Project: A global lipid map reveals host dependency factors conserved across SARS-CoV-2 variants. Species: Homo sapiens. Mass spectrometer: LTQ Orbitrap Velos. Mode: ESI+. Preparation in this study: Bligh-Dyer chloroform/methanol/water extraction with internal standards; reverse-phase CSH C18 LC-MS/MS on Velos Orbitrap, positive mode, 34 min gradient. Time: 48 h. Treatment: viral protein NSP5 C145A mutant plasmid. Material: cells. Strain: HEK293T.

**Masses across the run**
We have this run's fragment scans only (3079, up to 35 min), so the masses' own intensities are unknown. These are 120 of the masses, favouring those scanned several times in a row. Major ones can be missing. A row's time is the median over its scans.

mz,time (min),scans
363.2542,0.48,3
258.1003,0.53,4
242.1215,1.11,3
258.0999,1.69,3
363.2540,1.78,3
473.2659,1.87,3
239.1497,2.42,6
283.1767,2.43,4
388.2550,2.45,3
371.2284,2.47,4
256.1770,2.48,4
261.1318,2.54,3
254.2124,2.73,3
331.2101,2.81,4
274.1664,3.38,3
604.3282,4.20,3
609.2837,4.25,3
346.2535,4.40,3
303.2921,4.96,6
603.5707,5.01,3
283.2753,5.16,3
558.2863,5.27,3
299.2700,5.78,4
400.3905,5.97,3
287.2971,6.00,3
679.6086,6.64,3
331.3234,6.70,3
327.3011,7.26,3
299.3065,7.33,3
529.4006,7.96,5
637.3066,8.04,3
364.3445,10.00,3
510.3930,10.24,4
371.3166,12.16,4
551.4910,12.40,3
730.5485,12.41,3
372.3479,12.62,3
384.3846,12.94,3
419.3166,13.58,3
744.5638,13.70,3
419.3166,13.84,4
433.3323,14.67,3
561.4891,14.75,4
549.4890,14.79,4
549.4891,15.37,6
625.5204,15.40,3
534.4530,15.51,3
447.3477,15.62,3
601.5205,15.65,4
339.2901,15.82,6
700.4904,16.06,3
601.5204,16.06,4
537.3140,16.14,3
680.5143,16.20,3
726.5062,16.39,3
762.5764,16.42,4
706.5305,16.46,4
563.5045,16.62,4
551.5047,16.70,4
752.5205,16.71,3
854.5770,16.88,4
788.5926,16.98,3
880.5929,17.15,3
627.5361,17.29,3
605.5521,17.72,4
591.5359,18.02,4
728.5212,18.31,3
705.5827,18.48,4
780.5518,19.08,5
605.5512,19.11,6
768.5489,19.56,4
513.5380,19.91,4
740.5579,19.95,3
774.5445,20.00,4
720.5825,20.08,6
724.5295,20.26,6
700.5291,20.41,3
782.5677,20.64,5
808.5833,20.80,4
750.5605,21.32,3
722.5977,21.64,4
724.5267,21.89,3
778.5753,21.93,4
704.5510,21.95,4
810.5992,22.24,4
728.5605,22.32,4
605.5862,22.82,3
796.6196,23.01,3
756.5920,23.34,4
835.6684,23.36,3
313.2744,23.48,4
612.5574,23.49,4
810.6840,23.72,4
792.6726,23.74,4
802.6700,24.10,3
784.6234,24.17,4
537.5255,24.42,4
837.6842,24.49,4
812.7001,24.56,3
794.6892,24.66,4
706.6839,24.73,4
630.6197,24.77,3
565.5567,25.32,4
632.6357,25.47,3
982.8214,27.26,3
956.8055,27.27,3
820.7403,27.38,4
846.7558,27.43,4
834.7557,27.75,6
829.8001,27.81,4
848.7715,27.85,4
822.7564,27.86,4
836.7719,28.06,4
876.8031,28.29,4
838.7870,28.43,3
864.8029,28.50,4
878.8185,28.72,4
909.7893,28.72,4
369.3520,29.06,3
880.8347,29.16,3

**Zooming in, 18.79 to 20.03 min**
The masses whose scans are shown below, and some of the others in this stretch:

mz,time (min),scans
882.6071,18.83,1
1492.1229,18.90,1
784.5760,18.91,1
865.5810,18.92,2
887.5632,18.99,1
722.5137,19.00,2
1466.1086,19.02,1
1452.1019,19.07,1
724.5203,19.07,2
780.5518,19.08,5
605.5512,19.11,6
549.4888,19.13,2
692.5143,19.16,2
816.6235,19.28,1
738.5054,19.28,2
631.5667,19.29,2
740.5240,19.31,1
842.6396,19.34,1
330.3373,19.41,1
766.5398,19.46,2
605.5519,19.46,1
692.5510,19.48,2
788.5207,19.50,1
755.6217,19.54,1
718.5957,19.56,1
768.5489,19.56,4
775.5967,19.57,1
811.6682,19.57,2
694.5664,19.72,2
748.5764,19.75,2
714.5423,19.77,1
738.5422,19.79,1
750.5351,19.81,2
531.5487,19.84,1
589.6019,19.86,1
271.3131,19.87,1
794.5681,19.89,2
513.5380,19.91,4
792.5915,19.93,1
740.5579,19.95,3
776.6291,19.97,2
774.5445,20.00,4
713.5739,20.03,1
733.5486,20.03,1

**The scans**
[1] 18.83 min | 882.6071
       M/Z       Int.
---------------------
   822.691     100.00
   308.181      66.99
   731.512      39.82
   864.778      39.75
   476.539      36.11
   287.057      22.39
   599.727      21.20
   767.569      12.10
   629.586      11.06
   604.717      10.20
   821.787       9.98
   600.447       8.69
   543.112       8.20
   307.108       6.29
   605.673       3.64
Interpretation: Best ion formula, uncertain: C45H89NO13P+. Another ion of the same compound would help confirm this.

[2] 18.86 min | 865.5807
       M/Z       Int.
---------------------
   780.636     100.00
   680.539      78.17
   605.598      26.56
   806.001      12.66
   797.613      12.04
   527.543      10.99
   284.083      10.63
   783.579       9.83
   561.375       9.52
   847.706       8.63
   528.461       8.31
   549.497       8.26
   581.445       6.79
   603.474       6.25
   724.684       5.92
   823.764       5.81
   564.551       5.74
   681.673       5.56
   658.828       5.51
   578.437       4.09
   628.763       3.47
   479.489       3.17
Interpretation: Best ion formula, uncertain: C45H86O13P+. Another ion of the same compound would help confirm this.

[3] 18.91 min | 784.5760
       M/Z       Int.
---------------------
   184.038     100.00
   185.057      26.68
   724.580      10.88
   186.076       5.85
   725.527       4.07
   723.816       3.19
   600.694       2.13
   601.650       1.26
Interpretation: Best ion formula, uncertain: C44H81NO8P+. The selected precursor is its M+2 isotope peak.

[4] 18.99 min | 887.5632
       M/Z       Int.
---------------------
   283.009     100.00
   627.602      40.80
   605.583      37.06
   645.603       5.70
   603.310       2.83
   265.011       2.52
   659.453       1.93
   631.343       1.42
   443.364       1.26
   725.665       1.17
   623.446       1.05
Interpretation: A weak lead: PI 38:4, C47H83O13P, [M+H]+.
Fragment ions:
- 283.009 C11H7O9+

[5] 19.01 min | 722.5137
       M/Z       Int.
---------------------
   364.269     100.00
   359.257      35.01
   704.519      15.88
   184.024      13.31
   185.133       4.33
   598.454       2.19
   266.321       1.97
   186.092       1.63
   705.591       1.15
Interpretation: Best ion formula, uncertain: C41H73NO7P+.

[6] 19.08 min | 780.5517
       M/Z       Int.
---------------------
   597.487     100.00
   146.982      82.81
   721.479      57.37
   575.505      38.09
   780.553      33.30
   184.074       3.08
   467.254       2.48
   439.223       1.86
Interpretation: C42H80NNaO8P+; most likely C42H80NO8P as [M+Na]+. No structure assigned.
Fragment ions:
- 780.553 C42H80NNaO8P+ precursor
- 721.479 C39H71NaO8P+ loss of C3H9N
- 146.982 C2H5NaO4P+

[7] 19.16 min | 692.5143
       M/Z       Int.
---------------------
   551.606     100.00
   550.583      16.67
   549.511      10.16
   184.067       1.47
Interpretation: Reads as inorganic or metal-containing ion.

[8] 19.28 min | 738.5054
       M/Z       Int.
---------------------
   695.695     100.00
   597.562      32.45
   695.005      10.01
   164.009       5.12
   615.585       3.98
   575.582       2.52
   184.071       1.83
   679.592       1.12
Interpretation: Best ion formula, uncertain: C39H74NNaO8P+. Much of the strong signal is not assigned to this ion.

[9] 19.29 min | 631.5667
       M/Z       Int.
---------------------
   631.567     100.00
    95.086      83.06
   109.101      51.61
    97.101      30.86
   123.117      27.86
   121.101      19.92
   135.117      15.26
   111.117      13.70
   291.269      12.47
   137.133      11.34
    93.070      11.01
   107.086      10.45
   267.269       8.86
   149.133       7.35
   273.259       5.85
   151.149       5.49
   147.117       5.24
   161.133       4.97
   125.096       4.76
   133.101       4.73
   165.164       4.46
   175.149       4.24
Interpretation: Composition C41H75O4+; not identified further. Class: Glycerolipids.
Fragment ions:
- 631.567 C41H75O4+ precursor
- 291.269 C20H35O+
- 273.259 C20H33+
- 267.269 C18H35O+
- 175.149 C13H19+
- 165.164 C12H21+
- 161.133 C12H17+
- 151.149 C11H19+
- 149.133 C11H17+
- 147.117 C11H15+
- 137.133 C10H17+
- 135.117 C10H15+
- 133.101 C10H13+
- 125.096 C8H13O+
- 123.117 C9H15+
- 121.101 C9H13+
- 111.117 C8H15+
- 109.101 C8H13+
- 107.086 C8H11+
- 97.101 C7H13+
- 95.086 C7H11+
- 93.070 C7H9+

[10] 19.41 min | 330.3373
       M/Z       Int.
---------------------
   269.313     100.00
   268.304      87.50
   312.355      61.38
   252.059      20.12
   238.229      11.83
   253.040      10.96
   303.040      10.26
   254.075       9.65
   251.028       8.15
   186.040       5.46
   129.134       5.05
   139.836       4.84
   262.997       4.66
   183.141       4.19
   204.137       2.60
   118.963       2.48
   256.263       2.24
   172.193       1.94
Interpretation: Composition C20H44NO2+; not identified further. Much of the strong signal is not assigned to this ion.

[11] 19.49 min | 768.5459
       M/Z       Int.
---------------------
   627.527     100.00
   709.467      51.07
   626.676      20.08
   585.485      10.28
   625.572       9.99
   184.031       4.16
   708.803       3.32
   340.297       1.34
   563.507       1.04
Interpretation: Likely the lipid PE 38:5 (C43H76NO8P, [M+H]+). The selected precursor is its M+2 isotope peak.

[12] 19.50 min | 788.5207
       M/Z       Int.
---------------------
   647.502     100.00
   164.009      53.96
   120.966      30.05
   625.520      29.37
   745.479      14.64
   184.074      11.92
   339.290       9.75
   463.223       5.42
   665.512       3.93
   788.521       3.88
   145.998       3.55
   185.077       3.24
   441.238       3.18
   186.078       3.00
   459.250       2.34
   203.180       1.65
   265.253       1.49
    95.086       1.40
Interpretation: Best ion formula, uncertain: C43H76NNaO8P+.
Fragment ions:
- 788.521 C43H76NNaO8P+ precursor
- 745.479 C41H71NaO8P+ loss of C2H5N
- 647.502 C41H68NaO4+
- 463.223 C23H37NaO6P+
- 339.290 C21H39O3+
- 164.009 C2H8NNaO4P+

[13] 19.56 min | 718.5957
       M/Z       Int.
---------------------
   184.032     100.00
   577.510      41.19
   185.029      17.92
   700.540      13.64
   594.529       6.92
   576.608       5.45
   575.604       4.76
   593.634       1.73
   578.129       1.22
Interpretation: A weak lead: PE-Cer 38:1;O2, C40H81N2O6P, [M+H]+. The selected precursor is its M+1 isotope peak.

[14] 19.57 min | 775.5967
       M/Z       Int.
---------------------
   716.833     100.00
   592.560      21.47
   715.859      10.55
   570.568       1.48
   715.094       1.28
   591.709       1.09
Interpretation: Best ion formula, uncertain: C42H84N2O8P+. Much of the strong signal is not assigned to this ion.

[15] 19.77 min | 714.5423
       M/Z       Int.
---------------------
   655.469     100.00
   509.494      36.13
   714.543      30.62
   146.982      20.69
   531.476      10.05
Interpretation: Likely the lipid PC O-30:0 (C38H78NO7P, [M+Na]+).
Fragment ions:
- 714.543 C38H78NNaO7P+ precursor
- 655.469 C35H69NaO7P+ loss of C3H9N
- 531.476 C33H64NaO3+
- 509.494 C33H65O3+
- 146.982 C2H5NaO4P+

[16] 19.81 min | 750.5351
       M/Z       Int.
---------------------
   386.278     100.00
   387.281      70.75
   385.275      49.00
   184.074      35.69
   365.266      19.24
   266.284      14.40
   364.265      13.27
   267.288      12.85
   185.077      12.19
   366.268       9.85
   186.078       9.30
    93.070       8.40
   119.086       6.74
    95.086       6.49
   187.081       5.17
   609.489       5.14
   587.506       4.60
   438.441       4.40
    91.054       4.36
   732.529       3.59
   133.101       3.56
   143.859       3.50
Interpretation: By mass alone: 119.086 C9H11+, 95.086 C7H11+, 93.070 C7H9+. No formula scored well. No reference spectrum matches.

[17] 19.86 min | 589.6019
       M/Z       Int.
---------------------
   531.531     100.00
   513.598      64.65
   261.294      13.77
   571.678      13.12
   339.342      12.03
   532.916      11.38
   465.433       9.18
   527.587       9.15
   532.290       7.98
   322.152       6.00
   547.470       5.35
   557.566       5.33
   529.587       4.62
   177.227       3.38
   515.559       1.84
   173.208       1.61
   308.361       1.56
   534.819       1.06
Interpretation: Reads as inorganic or metal-containing ion.

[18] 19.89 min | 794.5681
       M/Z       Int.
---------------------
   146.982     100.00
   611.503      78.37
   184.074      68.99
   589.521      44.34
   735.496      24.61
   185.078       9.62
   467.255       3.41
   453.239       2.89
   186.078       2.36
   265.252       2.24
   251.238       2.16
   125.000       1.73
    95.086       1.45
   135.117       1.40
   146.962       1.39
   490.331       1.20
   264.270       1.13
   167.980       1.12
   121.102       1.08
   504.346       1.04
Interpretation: Best ion formula, uncertain: C43H82NNaO8P+.
Fragment ions:
- 735.496 C40H73NaO8P+ loss of C3H9N
- 589.521 C38H69O4+
- 146.982 C2H5NaO4P+

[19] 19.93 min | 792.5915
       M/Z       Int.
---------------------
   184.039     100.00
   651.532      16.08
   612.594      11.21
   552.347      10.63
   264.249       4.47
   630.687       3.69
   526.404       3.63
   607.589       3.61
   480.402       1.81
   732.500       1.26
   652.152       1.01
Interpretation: Best ion formula, uncertain: C46H83NO7P+.

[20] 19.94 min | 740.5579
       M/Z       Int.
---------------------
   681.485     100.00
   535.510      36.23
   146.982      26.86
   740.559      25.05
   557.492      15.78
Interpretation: A weak lead: PC O-32:1, C40H80NO7P, [M+Na]+.
Fragment ions:
- 740.559 C40H80NNaO7P+ precursor
- 681.485 C37H71NaO7P+ loss of C3H9N
- 535.510 C35H67O3+
- 146.982 C2H5NaO4P+

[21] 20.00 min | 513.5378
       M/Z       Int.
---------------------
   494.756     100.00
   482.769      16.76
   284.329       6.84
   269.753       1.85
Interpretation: Reads as inorganic or metal-containing ion.

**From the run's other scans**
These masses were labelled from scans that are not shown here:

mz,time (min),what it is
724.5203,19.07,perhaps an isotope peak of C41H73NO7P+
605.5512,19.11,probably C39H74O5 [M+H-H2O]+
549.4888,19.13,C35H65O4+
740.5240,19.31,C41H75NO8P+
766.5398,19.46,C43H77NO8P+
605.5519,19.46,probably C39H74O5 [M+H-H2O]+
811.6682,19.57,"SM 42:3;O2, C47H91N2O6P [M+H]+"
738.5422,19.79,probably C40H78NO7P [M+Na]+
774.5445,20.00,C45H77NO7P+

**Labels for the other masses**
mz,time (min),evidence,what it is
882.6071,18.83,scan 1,tentatively C45H89NO13P+
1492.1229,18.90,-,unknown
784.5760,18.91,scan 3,perhaps an isotope peak of C44H81NO8P+
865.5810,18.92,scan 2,tentatively C45H86O13P+
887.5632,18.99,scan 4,"tentatively PI 38:4, C47H83O13P [M+H]+"
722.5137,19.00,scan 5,tentatively C41H73NO7P+
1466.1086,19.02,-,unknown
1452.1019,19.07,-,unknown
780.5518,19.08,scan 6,probably C42H80NO8P [M+Na]+
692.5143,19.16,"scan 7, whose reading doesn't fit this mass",unknown
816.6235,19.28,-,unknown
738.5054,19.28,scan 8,tentatively C39H74NNaO8P+ (the spectrum may be mixed)
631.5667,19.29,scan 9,C41H75O4+
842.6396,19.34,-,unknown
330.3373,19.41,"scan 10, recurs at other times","probably C20H44NO2+ (the spectrum may be mixed) (perhaps background, or a peak's tail)"
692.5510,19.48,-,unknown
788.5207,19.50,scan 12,tentatively C43H76NNaO8P+
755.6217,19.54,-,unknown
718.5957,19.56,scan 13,perhaps an isotope peak of C40H82N2O6P+
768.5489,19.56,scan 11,perhaps an isotope peak of C43H77NO8P+
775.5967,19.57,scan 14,tentatively C42H84N2O8P+ (the spectrum may be mixed)
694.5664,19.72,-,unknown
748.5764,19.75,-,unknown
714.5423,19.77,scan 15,"likely PC O-30:0, C38H78NO7P [M+Na]+"
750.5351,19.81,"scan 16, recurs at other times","unknown (perhaps background, or a peak's tail)"
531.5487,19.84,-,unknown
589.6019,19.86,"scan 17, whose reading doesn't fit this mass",unknown
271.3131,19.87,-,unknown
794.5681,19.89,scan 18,tentatively C43H82NNaO8P+
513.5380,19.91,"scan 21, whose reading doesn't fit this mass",unknown
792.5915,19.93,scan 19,tentatively C46H83NO7P+
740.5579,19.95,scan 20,"tentatively PC O-32:1, C40H80NO7P [M+Na]+"
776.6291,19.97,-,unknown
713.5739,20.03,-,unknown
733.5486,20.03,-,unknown